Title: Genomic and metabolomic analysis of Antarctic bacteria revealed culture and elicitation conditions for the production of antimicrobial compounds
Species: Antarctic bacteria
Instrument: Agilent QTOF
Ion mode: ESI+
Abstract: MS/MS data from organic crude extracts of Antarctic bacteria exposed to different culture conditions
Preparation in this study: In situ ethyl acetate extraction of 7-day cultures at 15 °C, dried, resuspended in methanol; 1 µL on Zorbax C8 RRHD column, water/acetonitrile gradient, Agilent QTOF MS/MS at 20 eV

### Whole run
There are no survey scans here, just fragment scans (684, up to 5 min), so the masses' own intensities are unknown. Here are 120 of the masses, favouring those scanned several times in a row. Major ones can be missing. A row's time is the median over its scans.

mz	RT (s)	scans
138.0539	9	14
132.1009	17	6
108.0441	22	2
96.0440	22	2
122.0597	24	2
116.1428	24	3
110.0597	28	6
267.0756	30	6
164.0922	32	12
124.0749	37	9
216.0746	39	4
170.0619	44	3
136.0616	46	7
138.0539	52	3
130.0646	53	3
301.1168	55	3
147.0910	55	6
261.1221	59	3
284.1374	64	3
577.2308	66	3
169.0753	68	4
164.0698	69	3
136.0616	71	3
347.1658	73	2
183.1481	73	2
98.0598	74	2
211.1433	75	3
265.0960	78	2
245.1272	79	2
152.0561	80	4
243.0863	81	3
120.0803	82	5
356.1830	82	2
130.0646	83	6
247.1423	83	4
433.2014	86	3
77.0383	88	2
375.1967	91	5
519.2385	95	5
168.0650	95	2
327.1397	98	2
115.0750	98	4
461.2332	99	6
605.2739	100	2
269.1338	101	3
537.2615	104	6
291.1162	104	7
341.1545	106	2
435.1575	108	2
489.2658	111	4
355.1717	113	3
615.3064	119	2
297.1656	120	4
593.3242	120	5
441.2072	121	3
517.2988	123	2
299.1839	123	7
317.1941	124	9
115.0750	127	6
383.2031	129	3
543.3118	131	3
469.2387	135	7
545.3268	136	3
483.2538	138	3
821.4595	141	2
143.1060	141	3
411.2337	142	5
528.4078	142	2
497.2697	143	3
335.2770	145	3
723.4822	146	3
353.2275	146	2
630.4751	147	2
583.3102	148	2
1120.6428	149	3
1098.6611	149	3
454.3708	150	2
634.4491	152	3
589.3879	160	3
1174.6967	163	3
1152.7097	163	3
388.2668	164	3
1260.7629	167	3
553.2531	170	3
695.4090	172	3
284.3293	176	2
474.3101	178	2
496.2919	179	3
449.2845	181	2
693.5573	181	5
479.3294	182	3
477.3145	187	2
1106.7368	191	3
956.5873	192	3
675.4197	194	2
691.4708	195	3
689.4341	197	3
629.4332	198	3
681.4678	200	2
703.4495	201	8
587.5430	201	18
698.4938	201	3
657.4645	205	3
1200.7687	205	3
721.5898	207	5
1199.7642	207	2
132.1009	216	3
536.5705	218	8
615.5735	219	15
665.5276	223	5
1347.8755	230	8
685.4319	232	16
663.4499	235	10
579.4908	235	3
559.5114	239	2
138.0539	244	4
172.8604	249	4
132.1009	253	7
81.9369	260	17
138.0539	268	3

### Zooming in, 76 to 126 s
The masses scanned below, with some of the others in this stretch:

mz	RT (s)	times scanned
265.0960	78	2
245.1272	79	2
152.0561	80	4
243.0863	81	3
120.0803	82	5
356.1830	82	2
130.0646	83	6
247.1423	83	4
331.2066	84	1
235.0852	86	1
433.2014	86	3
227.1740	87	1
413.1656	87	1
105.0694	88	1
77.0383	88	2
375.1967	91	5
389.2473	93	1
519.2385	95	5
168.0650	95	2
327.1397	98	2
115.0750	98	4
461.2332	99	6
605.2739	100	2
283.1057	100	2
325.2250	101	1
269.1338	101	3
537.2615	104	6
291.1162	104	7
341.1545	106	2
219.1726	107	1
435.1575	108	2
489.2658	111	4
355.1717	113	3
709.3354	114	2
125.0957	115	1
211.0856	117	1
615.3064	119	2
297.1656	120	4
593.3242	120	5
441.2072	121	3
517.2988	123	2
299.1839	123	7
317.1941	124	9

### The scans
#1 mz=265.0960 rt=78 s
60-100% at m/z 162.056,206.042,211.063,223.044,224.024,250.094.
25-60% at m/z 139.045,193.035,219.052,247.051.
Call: Tentative composition C16H13N2O2+. A better scan would help confirm this.

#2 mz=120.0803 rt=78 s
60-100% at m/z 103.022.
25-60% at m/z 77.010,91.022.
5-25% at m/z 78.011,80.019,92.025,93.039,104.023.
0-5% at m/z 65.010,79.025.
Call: Tentative composition C8H10N+. Some main peaks are unassigned, so the spectrum may be mixed.

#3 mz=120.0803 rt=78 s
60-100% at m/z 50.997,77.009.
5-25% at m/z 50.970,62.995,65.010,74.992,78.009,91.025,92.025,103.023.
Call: Tentative composition C8H10N+. A better scan would help confirm this. Some main peaks are unassigned, so the spectrum may be mixed.

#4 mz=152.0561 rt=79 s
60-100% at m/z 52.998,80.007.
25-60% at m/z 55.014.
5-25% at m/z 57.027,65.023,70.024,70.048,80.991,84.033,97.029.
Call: Composition C5H6N5O+; not identified further. A better scan would help confirm this. Some main peaks are unassigned, so the spectrum may be mixed.

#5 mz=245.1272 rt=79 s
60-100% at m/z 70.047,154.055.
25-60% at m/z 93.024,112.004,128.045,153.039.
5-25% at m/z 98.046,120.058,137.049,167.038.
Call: Composition C14H17N2O2+; not identified further. A better scan would help confirm this. Some main peaks are unassigned, so the spectrum may be mixed.

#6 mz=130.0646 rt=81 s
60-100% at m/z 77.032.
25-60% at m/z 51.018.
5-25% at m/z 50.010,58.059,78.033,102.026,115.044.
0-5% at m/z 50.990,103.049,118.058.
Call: Composition C9H8N+; not identified further. A better scan would help confirm this. Some main peaks are unassigned, so the spectrum may be mixed.

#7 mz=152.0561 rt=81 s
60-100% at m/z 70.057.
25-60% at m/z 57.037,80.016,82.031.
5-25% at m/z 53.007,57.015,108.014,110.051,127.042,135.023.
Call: Tentative composition C5H6N5O+. A better scan would help confirm this. Some main peaks are unassigned, so the spectrum may be mixed.

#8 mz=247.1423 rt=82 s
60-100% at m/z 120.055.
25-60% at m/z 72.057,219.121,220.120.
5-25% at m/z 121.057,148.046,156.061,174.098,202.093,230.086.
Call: Tentative composition C14H19N2O2+. A better scan would help confirm this.

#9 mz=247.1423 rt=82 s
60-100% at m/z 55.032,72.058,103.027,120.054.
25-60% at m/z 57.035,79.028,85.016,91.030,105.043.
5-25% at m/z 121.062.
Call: Tentative composition C14H19N2O2+. A better scan would help confirm this. Some main peaks are unassigned, so the spectrum may be mixed.

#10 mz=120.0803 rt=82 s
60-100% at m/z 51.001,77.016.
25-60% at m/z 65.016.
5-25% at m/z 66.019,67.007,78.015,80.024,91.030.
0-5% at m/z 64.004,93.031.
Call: Composition C8H10N+; not identified further. A better scan would help confirm this. Some main peaks are unassigned, so the spectrum may be mixed.

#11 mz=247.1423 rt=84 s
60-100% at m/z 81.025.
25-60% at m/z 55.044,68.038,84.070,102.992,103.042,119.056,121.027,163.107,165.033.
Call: Tentative composition C14H19N2O2+. A better scan would help confirm this. Some main peaks are unassigned, so the spectrum may be mixed.

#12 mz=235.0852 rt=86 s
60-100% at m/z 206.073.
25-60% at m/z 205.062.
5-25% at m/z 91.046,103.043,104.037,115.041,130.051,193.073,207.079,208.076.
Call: Mass differences fit C2H2O to 193.073. Composition C15H11N2O+; not identified further. A better scan would help confirm this.

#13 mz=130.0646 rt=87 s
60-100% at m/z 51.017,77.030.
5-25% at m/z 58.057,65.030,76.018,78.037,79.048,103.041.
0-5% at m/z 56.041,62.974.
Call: Composition C9H8N+; not identified further. A better scan would help confirm this. Some main peaks are unassigned, so the spectrum may be mixed.

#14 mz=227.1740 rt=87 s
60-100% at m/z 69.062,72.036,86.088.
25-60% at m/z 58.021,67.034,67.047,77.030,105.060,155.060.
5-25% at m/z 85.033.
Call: Tentative composition C12H23N2O2+. A better scan would help confirm this. Some main peaks are unassigned, so the spectrum may be mixed.

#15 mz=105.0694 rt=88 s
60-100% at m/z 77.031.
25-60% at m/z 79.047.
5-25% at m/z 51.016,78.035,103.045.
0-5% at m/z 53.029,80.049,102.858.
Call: Tentative composition C8H9+. A better scan would help confirm this. Some main peaks are unassigned, so the spectrum may be mixed.

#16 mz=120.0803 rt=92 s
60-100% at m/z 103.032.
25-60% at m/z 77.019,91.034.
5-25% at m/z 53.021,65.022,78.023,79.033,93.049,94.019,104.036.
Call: Composition C8H10N+; not identified further. A better scan would help confirm this. Some main peaks are unassigned, so the spectrum may be mixed.

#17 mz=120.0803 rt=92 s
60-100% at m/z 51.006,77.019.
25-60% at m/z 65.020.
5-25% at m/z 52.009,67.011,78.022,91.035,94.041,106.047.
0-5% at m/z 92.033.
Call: Composition C8H10N+; not identified further. A better scan would help confirm this. Some main peaks are unassigned, so the spectrum may be mixed.

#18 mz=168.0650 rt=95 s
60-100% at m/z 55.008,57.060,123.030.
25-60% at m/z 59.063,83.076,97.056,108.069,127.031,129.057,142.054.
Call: Tentative composition C8H10NO3+. Some main peaks are unassigned, so the spectrum may be mixed.

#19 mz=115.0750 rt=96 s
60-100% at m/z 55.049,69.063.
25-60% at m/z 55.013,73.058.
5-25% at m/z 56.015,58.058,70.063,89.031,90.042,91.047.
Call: Composition C6H11O2+; not identified further. A better scan would help confirm this. Some main peaks are unassigned, so the spectrum may be mixed.

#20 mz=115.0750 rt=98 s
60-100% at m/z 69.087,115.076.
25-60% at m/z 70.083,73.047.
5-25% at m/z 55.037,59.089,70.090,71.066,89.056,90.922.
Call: Composition C6H11O2+; not identified further. A better scan would help confirm this. Some main peaks are unassigned, so the spectrum may be mixed.

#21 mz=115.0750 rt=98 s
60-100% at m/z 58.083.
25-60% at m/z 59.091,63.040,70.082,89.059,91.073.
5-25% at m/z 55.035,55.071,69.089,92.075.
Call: Tentative composition C6H11O2+. Some main peaks are unassigned, so the spectrum may be mixed.

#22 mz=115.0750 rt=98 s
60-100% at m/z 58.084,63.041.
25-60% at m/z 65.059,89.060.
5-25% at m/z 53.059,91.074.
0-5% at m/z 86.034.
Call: Tentative composition C6H11O2+. Some main peaks are unassigned, so the spectrum may be mixed.

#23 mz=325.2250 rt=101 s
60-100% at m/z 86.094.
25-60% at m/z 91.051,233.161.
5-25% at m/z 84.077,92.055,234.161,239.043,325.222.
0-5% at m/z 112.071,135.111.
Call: Tentative composition C21H29N2O+. A better scan would help confirm this. Some main peaks are unassigned, so the spectrum may be mixed.

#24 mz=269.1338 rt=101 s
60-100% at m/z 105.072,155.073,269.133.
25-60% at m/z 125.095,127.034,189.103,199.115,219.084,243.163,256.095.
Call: Unassigned.

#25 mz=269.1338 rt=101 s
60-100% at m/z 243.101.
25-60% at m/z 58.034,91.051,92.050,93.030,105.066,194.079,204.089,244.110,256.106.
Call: By mass alone: 92.050 C6H6N+.

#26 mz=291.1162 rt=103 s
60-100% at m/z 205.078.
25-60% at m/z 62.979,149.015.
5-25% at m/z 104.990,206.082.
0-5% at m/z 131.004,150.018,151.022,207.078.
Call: Candidate ion formulas, none certain: C15H19N2O2S+ 0.12.

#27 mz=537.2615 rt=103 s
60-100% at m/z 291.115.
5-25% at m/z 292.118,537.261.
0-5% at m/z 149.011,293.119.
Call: Candidate ion formulas, none certain: C27H41N2O7S+ 0.08.

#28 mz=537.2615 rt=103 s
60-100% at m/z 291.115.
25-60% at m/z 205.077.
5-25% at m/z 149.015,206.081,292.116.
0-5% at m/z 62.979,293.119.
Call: Candidate ion formulas, none certain: C27H41N2O7S+ 0.08.

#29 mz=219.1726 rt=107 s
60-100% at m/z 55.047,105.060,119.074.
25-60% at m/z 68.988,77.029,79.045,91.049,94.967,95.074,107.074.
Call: Tentative composition C15H23O+. A better scan would help confirm this. Some main peaks are unassigned, so the spectrum may be mixed.

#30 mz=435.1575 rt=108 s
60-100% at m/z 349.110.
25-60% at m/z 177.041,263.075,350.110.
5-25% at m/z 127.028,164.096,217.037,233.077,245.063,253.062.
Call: Candidate ion formulas, none certain: C21H27N2O6S+ 0.09.

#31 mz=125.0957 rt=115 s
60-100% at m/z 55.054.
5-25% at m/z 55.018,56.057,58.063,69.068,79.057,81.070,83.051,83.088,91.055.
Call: Composition C8H13O+; not identified further. A better scan would help confirm this.
Candidates, with the chance of each:
gamma-Octanolactone, CCCCC1CCC(=O)O1 as [M+H-H2O]+, p=23%
CCCC1CCCC(=O)O1 as [M+H-H2O]+, p=6%
2,6-Octadienal, CC=CCCC=CC=O as [M+H]+, p=4%
not listed, p=67%

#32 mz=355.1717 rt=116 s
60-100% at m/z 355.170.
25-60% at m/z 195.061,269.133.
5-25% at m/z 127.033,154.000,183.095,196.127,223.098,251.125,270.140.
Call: C16H28NaO7+; most likely C16H28O7 as [M+Na]+. No structure assigned.
Candidates for C16H28O7 [M+Na]+, with the chance of each:
CCCCCC(O)CC(=O)OC(C)CC(=O)OC(C)CC(=O)O (in silico), p=13%
not listed, p=87%

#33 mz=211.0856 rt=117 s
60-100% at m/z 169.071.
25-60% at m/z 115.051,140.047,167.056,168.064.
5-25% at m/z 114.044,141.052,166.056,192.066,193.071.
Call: Composition C13H11N2O+; not identified further. A better scan would help confirm this. Some main peaks are unassigned, so the spectrum may be mixed.

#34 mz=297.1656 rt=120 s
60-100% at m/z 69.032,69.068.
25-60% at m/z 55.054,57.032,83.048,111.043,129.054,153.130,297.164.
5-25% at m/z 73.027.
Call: By mass alone: 73.027 C3H5O2+, 69.068 C5H9+, 57.032 C3H5O+, 55.054 C4H7+. Candidate ion formulas, none certain: C16H25O5+ 0.17.

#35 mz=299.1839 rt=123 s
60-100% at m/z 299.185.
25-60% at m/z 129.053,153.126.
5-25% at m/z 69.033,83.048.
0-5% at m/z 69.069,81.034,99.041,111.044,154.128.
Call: Mass differences fit C6H10O4 to 153.126. Assigned product ions: 153.126 C10H17O+, 129.053 C6H9O3+, 83.048 C5H7O+. C16H27O5+; most likely C16H26O5 as [M+H]+. No structure assigned.
Candidates for C16H26O5 [M+H]+, with the chance of each:
CCCCCCCC=CC(=O)OC1COC2C(O)COC12 (in silico), p=11%
not listed, p=89%

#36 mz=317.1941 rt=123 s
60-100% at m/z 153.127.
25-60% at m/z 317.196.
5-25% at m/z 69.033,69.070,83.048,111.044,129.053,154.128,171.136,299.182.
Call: Assigned product ions: 153.127 C10H17O+, 129.053 C6H9O3+. Tentative composition C16H29O6+.

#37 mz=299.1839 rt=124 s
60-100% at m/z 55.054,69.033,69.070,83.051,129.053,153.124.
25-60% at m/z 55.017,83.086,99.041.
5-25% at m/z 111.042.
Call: Composition C16H27O5+; not identified further.

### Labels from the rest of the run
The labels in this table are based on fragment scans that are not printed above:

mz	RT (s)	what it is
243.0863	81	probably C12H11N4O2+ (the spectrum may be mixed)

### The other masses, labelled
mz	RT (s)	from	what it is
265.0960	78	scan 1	tentatively C16H13N2O2+
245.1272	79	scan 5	probably C14H17N2O2+ (the spectrum may be mixed)
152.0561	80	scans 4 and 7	probably C5H6N5O+ (the spectrum may be mixed)
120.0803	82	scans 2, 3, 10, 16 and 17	tentatively C8H10N+ (the spectrum may be mixed)
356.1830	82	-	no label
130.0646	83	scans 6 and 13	probably C9H8N+ (the spectrum may be mixed)
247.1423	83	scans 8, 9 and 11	tentatively C14H19N2O2+
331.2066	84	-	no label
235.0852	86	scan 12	probably C15H11N2O+
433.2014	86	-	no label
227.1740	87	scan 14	tentatively C12H23N2O2+ (the spectrum may be mixed)
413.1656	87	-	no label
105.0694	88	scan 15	tentatively C8H9+ (the spectrum may be mixed)
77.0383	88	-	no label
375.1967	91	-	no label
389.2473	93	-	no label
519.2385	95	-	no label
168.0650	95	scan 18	tentatively C8H10NO3+ (the spectrum may be mixed)
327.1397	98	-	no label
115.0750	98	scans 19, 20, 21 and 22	probably C6H11O2+ (the spectrum may be mixed)
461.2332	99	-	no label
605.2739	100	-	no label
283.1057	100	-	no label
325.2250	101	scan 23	tentatively C21H29N2O+ (the spectrum may be mixed)
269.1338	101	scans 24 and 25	no label
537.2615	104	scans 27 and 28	no label
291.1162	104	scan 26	no label
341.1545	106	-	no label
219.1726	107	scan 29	tentatively C15H23O+ (the spectrum may be mixed)
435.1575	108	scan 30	no label
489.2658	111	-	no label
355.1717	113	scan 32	probably C16H28O7 [M+Na]+
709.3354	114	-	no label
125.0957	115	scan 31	probably C8H13O+
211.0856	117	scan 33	probably C13H11N2O+ (the spectrum may be mixed)
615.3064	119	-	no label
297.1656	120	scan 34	no label
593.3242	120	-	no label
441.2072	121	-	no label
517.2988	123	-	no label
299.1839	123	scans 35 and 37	probably C16H26O5 [M+H]+
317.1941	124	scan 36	tentatively C16H29O6+